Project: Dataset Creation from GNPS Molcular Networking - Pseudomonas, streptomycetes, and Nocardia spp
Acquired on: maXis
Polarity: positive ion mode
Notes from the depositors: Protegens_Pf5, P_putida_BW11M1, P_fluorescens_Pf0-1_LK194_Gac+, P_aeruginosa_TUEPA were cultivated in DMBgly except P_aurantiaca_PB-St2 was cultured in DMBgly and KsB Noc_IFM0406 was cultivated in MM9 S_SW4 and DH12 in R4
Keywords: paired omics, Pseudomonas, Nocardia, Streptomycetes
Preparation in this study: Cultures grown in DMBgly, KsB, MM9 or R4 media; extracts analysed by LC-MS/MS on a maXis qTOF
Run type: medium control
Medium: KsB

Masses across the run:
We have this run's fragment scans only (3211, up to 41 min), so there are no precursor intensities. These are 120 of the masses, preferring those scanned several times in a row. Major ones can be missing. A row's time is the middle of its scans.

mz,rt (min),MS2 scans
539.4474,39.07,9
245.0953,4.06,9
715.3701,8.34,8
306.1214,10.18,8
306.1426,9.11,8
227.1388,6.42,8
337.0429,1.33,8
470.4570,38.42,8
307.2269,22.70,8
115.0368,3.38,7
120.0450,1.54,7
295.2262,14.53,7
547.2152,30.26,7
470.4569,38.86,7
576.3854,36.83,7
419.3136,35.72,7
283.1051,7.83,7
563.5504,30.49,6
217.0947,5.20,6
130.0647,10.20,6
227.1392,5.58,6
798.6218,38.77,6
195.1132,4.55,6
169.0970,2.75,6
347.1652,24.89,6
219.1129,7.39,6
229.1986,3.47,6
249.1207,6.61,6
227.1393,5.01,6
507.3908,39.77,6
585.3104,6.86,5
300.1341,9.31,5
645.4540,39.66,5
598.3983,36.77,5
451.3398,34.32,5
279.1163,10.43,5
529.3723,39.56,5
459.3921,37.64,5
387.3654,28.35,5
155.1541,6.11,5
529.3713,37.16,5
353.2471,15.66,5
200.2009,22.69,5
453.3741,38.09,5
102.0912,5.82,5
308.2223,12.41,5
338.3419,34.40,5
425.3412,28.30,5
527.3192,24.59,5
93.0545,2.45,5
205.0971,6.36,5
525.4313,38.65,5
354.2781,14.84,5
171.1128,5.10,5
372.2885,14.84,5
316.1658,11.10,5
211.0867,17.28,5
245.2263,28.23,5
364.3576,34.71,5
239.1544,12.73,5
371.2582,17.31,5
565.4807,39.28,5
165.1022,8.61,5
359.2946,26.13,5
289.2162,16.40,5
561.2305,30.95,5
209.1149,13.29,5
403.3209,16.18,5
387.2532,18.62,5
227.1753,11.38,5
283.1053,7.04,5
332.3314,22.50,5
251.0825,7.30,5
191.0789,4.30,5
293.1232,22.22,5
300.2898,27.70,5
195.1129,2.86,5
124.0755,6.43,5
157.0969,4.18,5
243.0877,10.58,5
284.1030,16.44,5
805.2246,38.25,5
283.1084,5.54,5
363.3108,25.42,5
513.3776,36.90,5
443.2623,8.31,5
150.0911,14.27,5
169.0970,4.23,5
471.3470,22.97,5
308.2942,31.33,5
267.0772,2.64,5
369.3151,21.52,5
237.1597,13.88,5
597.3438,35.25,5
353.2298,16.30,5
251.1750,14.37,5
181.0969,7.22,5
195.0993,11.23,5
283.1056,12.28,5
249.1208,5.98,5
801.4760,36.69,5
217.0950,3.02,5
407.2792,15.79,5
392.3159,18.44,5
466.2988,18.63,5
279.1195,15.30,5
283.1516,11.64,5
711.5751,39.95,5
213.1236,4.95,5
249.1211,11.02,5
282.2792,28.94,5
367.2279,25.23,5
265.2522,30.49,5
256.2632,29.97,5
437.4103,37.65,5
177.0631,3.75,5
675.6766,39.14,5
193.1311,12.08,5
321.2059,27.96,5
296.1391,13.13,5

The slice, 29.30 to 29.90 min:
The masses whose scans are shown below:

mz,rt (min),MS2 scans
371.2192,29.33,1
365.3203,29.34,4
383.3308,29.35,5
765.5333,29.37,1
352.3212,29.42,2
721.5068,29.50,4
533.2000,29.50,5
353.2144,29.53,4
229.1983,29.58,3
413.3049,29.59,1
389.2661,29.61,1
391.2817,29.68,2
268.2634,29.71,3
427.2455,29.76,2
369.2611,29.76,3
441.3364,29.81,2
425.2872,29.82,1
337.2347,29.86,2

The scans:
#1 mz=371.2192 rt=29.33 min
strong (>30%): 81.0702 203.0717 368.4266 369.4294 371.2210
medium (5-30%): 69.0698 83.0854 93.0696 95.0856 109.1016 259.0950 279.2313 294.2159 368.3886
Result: Best ion formula, uncertain: C21H32NaO4+. Confidence 0.79.
Peaks:
- 371.2210 C21H32NaO4+ precursor
- 259.0950 C13H16NaO4+
- 109.1016 C8H13+
- 95.0856 C7H11+
- 93.0696 C7H9+
- 83.0854 C6H11+
- 81.0702 C6H9+
- 69.0698 C5H9+

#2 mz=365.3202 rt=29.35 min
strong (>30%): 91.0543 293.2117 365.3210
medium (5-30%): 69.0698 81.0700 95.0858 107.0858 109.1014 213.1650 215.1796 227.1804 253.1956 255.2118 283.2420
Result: Ion formula C27H41+; adduct and structure open. This ion alone may not settle the call. Confidence 0.96.
Peaks:
- 365.3210 C27H41+ precursor
- 283.2420 C21H31+
- 255.2118 C19H27+
- 253.1956 C19H25+
- 227.1804 C17H23+
- 215.1796 C16H23+
- 213.1650 C16H21+
- 109.1014 C8H13+
- 107.0858 C8H11+
- 95.0858 C7H11+
- 91.0543 C7H7+
- 81.0700 C6H9+
- 69.0698 C5H9+

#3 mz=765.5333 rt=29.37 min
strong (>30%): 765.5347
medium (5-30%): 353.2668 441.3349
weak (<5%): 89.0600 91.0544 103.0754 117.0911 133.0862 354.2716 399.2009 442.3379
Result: By mass alone: 133.0862 C6H13O3+, 91.0544 C7H7+, 89.0600 C4H9O2+. Formula: undetermined. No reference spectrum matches.

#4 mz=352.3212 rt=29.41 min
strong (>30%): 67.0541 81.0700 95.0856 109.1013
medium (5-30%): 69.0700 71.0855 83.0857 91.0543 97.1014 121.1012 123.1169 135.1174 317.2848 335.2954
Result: Ion C22H42NO2+, likely [M+NH4]+ of C22H38O2; structure open. Confidence 0.83.
Peaks:
- 335.2954 C22H39O2+
- 317.2848 C22H37O+
- 135.1174 C10H15+
- 123.1169 C9H15+
- 121.1012 C9H13+
- 109.1013 C8H13+
- 97.1014 C7H13+
- 95.0856 C7H11+
- 91.0543 C7H7+
- 83.0857 C6H11+
- 81.0700 C6H9+
- 71.0855 C5H11+
- 69.0700 C5H9+
- 67.0541 C5H7+

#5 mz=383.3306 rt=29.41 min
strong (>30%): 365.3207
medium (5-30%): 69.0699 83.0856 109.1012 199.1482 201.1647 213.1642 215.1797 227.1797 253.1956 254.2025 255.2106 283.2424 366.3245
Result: Ion C27H43O+, likely [M+H-2H2O]+ of C27H46O3; structure open. Confidence 0.87.
Peaks:
- 365.3207 C27H41+
- 283.2424 C21H31+
- 255.2106 C19H27+
- 254.2025 C19H26+•
- 253.1956 C19H25+
- 227.1797 C17H23+
- 215.1797 C16H23+
- 213.1642 C16H21+
- 201.1647 C15H21+
- 199.1482 C15H19+
- 109.1012 C8H13+
- 83.0856 C6H11+
- 69.0699 C5H9+

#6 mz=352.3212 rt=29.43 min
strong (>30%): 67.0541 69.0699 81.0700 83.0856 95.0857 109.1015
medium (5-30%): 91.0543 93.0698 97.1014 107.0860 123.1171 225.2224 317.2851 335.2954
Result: Tentatively the lipid FA 22:3 (C22H38O2, [M+NH4]+). Confidence 0.54.
Peaks:
- 335.2954 C22H39O2+
- 317.2851 C22H37O+
- 225.2224 C15H29O+
- 123.1171 C9H15+
- 109.1015 C8H13+
- 107.0860 C8H11+
- 97.1014 C7H13+
- 95.0857 C7H11+
- 93.0698 C7H9+
- 91.0543 C7H7+
- 83.0856 C6H11+
- 81.0700 C6H9+
- 69.0699 C5H9+
- 67.0541 C5H7+

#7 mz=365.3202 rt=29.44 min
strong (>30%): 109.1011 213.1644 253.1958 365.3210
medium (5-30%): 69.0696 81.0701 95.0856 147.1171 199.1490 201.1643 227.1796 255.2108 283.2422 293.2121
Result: Ion formula C27H41+; adduct and structure open. This ion alone may not settle the call. Confidence 0.97.
Peaks:
- 365.3210 C27H41+ precursor
- 283.2422 C21H31+
- 255.2108 C19H27+
- 253.1958 C19H25+
- 227.1796 C17H23+
- 213.1644 C16H21+
- 201.1643 C15H21+
- 199.1490 C15H19+
- 147.1171 C11H15+
- 109.1011 C8H13+
- 95.0856 C7H11+
- 81.0701 C6H9+
- 69.0696 C5H9+

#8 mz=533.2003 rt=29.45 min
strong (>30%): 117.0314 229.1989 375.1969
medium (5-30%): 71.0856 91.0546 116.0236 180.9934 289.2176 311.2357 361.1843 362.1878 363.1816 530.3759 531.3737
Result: By mass alone: 91.0546 C7H7+, 71.0856 C5H11+. Formula: undetermined. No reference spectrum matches.

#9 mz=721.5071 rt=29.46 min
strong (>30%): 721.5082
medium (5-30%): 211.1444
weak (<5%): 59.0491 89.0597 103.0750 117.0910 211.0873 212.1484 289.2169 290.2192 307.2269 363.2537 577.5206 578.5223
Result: By mass alone: 89.0597 C4H9O2+, 59.0491 C3H7O+. Formula: undetermined. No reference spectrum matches.

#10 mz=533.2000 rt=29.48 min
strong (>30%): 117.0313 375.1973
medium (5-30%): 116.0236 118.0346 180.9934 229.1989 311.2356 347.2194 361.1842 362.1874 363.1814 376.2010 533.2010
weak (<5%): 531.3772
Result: Ion C26H38NaO6S2+, likely [M+Na]+ of C26H38O6S2; structure open. Confidence 0.79.
Peaks:
- 533.2010 C26H38NaO6S2+ precursor
- 347.2194 C19H32NaO4+
- 311.2356 C20H32NaO+
- 229.1989 C14H29S+
- 180.9934 C6H6NaO3S+
- 117.0313 C6H6NaO+
- 116.0236 C6H5NaO+•
Candidates for C26H38O6S2 [M+Na]+, with the chance of each:
- CCCCCCCCCCCCCC(S(=O)(=O)Oc1ccccc1)S(=O)(=O)Oc1ccccc1 (in silico) (0.14)
- something else (0.86)

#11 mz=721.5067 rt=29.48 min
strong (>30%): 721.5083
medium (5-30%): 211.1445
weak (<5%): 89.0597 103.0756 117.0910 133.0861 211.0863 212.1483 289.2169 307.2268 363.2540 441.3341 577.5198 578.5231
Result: By mass alone: 133.0861 C6H13O3+, 89.0597 C4H9O2+. Formula: undetermined. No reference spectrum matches.

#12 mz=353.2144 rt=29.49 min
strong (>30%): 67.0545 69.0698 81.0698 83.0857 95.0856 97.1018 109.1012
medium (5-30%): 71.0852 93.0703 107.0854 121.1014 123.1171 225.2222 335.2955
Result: By mass alone: 123.1171 C9H15+, 121.1014 C9H13+, 109.1012 C8H13+, 107.0854 C8H11+, 97.1018 C7H13+, 95.0856 C7H11+, 93.0703 C7H9+, 83.0857 C6H11+, 81.0698 C6H9+, 71.0852 C5H11+, 69.0698 C5H9+, 67.0545 C5H7+. Formula: undetermined. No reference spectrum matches.

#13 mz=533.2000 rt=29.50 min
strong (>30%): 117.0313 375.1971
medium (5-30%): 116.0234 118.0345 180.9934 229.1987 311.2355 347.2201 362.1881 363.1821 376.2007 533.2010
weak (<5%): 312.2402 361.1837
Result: Ion C26H38NaO6S2+, likely [M+Na]+ of C26H38O6S2; structure open. Confidence 0.81.
Peaks:
- 533.2010 C26H38NaO6S2+ precursor
- 347.2201 C19H32NaO4+
- 311.2355 C20H32NaO+
- 229.1987 C14H29S+
- 180.9934 C6H6NaO3S+
- 117.0313 C6H6NaO+
- 116.0234 C6H5NaO+•
Candidates for C26H38O6S2 [M+Na]+, with the chance of each:
- CCCCCCCCCCCCCC(S(=O)(=O)Oc1ccccc1)S(=O)(=O)Oc1ccccc1 (in silico) (0.14)
- something else (0.86)

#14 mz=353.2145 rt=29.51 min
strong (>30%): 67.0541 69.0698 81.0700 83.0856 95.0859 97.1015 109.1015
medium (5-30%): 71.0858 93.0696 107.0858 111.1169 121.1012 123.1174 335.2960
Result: By mass alone: 123.1174 C9H15+, 121.1012 C9H13+, 111.1169 C8H15+, 109.1015 C8H13+, 107.0858 C8H11+, 97.1015 C7H13+, 95.0859 C7H11+, 93.0696 C7H9+, 83.0856 C6H11+, 81.0700 C6H9+, 71.0858 C5H11+, 69.0698 C5H9+, 67.0541 C5H7+. Ranked ion formulas (unconfirmed): C20H33O3S+ 0.42. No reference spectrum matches.

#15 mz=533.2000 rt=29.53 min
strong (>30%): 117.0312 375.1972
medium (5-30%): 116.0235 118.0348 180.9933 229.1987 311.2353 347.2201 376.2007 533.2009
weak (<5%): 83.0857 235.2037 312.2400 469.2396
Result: Ion C26H38NaO6S2+, likely [M+Na]+ of C26H38O6S2; structure open. Confidence 0.82.
Peaks:
- 533.2009 C26H38NaO6S2+ precursor
- 347.2201 C19H32NaO4+
- 311.2353 C20H32NaO+
- 229.1987 C14H29S+
- 180.9933 C6H6NaO3S+
- 117.0312 C6H6NaO+
- 116.0235 C6H5NaO+•
Candidates for C26H38O6S2 [M+Na]+, with the chance of each:
- CCCCCCCCCCCCCC(S(=O)(=O)Oc1ccccc1)S(=O)(=O)Oc1ccccc1 (in silico) (0.14)
- something else (0.86)

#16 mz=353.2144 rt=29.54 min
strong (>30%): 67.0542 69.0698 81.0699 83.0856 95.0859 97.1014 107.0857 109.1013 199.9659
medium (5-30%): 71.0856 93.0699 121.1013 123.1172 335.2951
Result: By mass alone: 123.1172 C9H15+, 121.1013 C9H13+, 109.1013 C8H13+, 107.0857 C8H11+, 97.1014 C7H13+, 95.0859 C7H11+, 93.0699 C7H9+, 83.0856 C6H11+, 81.0699 C6H9+, 71.0856 C5H11+, 69.0698 C5H9+, 67.0542 C5H7+. Formula: undetermined. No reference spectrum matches.

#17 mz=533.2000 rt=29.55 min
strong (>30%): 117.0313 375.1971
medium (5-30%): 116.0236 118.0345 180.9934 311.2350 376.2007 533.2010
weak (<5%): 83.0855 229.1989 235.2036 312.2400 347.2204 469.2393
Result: Ion C26H38NaO6S2+, likely [M+Na]+ of C26H38O6S2; structure open. Confidence 0.82.
Peaks:
- 533.2010 C26H38NaO6S2+ precursor
- 347.2204 C19H32NaO4+
- 311.2350 C20H32NaO+
- 235.2036 C14H28NaO+
- 229.1989 C14H29S+
- 180.9934 C6H6NaO3S+
- 117.0313 C6H6NaO+
- 116.0236 C6H5NaO+•
Candidates for C26H38O6S2 [M+Na]+, with the chance of each:
- CCCCCCCCCCCCCC(S(=O)(=O)Oc1ccccc1)S(=O)(=O)Oc1ccccc1 (in silico) (0.14)
- something else (0.86)

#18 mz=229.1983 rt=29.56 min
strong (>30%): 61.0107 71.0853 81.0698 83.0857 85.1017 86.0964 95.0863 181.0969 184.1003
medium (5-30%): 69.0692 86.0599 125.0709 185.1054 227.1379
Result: By mass alone: 85.1017 C6H13+, 83.0857 C6H11+, 71.0853 C5H11+. Formula: undetermined. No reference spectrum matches.

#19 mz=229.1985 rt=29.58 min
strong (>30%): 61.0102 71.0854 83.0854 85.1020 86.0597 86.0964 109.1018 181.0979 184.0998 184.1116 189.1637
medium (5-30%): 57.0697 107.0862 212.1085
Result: By mass alone: 85.1020 C6H13+, 83.0854 C6H11+, 71.0854 C5H11+, 57.0697 C4H9+. Formula: undetermined. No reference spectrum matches.

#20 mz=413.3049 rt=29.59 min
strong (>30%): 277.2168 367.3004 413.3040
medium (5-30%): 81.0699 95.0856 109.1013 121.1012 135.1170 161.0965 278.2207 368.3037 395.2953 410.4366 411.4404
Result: Ion formula C27H41O3+; adduct and structure open. Confidence 1.00.
Peaks:
- 413.3040 C27H41O3+ precursor
- 395.2953 C27H39O2+
- 367.3004 C26H39O+
- 277.2168 C18H29O2+
- 161.0965 C11H13O+
- 135.1170 C10H15+
- 121.1012 C9H13+
- 109.1013 C8H13+
- 95.0856 C7H11+
- 81.0699 C6H9+

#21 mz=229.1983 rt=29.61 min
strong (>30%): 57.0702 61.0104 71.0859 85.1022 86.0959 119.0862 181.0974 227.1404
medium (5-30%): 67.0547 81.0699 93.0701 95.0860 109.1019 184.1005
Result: By mass alone: 71.0859 C5H11+, 57.0702 C4H9+. Formula: undetermined. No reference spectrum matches.

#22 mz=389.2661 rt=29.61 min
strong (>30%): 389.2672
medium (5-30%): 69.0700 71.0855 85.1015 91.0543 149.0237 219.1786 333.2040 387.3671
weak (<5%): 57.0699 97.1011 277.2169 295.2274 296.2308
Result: Losses from the precursor: C4H8 to 333.2040. By mass alone: 97.1011 C7H13+, 91.0543 C7H7+, 85.1015 C6H13+, 71.0855 C5H11+, 69.0700 C5H9+, 57.0699 C4H9+. Often a marker: 91.0543 (benzyl or tropylium); isomers are possible. Formula: undetermined. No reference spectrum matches.

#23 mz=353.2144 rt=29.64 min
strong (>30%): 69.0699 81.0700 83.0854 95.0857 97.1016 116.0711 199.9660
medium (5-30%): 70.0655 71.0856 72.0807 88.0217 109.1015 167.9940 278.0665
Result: By mass alone: 116.0711 C5H10NO2+, 109.1015 C8H13+, 97.1016 C7H13+, 95.0857 C7H11+, 83.0854 C6H11+, 81.0700 C6H9+, 72.0807 C4H10N+, 71.0856 C5H11+, 70.0655 C4H8N+, 69.0699 C5H9+. Often a marker: 70.0655 (proline immonium); isomers are possible. Formula: undetermined. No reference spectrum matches.

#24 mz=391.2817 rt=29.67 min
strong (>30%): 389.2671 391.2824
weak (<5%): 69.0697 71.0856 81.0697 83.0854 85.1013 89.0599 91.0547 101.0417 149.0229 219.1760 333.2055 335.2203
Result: Ion C22H40NaO4+, likely [M+Na]+ of C22H40O4; structure open.

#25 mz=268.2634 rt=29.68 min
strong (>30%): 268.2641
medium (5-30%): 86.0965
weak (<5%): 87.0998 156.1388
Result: Tentatively 1-piperidin-1-yldodecan-1-one, CCCCCCCCCCCC(=O)N1CCCCC1 or a related isomer (C17H33NO, [M+H]+). Confidence 0.68.
Peaks:
- 268.2641 C17H34NO+ precursor
- 156.1388 C9H18NO+
- 86.0965 C5H12N+

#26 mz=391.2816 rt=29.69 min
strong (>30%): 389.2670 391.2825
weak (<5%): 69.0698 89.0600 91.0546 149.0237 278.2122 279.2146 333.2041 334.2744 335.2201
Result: Ion C22H40NaO4+, likely [M+Na]+ of C22H40O4; structure open.

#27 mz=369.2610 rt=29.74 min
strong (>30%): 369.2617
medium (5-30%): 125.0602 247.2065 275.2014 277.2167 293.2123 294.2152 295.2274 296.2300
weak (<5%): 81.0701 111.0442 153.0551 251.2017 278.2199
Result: By mass alone: 153.0551 C8H9O3+, 125.0602 C7H9O2+, 111.0442 C6H7O2+, 81.0701 C6H9+. Formula: undetermined. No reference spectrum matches.

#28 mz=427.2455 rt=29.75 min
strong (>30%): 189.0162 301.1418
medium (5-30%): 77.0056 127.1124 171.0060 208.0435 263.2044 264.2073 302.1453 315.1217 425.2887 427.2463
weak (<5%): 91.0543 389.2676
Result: Ion C24H36NaO5+, likely [M+Na]+ of C24H36O5; structure open. Confidence 0.94.
Peaks:
- 427.2463 C24H36NaO5+ precursor
- 315.1217 C16H20NaO5+
- 301.1418 C16H22NaO4+
- 189.0162 C8H6NaO4+
- 127.1124 C8H15O+
- 91.0543 C7H7+
Candidates for C24H36O5 [M+Na]+, with the chance of each:
- 2-O-octanoyl 1-O-octyl benzene-1,2-dicarboxylate, CCCCCCCCOC(=O)c1ccccc1C(=O)OC(=O)CCCCCCC (0.26)
- something else (0.74)

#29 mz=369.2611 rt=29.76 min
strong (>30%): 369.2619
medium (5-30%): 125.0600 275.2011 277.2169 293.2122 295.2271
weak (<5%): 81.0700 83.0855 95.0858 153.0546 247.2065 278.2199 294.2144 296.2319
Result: By mass alone: 125.0600 C7H9O2+, 95.0858 C7H11+, 83.0855 C6H11+, 81.0700 C6H9+. Formula: undetermined. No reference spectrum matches.

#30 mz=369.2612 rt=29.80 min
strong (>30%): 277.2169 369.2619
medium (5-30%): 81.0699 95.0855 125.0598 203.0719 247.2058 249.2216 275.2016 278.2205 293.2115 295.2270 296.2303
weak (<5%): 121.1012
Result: By mass alone: 121.1012 C9H13+, 95.0855 C7H11+, 81.0699 C6H9+. Formula: undetermined. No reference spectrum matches.

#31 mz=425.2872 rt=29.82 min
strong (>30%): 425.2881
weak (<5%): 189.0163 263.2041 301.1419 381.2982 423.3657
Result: Best ion formula, uncertain: C22H42NaO6+.

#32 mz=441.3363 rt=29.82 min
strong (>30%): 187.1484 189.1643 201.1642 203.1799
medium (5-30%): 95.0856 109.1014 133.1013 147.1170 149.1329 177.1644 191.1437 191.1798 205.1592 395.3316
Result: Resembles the [M+H-H2O]+ spectrum of Oleanolic acid (CC1(C)CCC2(C(=O)O)CCC3(C)C(=CCC4C5(C)CCC(O)C(C)(C)C5CCC43C)C2C1, m/z 439.3571); the precursor differs by +O -CH2. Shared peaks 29, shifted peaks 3. Ion formula C29H45O3+. Treat the relationship as a lead only.
Peaks:
- 395.3316 C28H43O+
- 205.1592 C14H21O+
- 203.1799 C15H23+
- 201.1642 C15H21+
- 191.1798 C14H23+
- 191.1437 C13H19O+
- 189.1643 C14H21+
- 187.1484 C14H19+
- 177.1644 C13H21+
- 149.1329 C11H17+
- 147.1170 C11H15+
- 133.1013 C10H13+
- 109.1014 C8H13+
- 95.0856 C7H11+

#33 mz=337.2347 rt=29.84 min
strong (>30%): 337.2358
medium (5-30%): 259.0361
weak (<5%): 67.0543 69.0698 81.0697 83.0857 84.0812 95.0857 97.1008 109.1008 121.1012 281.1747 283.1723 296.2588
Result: By mass alone: 121.1012 C9H13+, 109.1008 C8H13+, 97.1008 C7H13+, 95.0857 C7H11+, 84.0812 C5H10N+, 83.0857 C6H11+, 81.0697 C6H9+, 69.0698 C5H9+, 67.0543 C5H7+. Often a marker: 84.0812 (lysine or pipecolate immonium); isomers are possible. Formula: undetermined. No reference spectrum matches.

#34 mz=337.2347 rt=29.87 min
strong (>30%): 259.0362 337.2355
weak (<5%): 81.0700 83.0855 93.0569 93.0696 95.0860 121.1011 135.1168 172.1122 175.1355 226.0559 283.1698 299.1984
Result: Ion formula C18H34NaO4+; adduct and structure open.

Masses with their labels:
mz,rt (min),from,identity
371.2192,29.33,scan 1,tentatively C21H32NaO4+
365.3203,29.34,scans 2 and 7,probably C27H41+
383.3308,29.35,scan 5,probably C27H46O3 [M+H-2H2O]+
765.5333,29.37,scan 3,unknown
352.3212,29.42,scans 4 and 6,"tentatively FA 22:3, C22H38O2 [M+NH4]+"
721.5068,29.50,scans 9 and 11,unknown
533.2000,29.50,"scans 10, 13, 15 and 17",probably C26H38O6S2 [M+Na]+
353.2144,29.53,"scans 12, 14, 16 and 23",unknown
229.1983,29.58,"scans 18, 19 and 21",unknown
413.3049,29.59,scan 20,C27H41O3+
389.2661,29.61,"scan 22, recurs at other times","unknown (perhaps background, or a peak's tail)"
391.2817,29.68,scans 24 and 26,probably C22H40O4 [M+Na]+
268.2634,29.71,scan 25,"tentatively 1-piperidin-1-yldodecan-1-one or an isomer, C17H33NO [M+H]+, usually a lab contaminant"
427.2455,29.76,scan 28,probably C24H36O5 [M+Na]+
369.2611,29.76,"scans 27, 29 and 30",unknown
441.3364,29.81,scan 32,C29H45O3+
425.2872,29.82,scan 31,tentatively C22H42NaO6+
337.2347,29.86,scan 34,probably C18H34NaO4+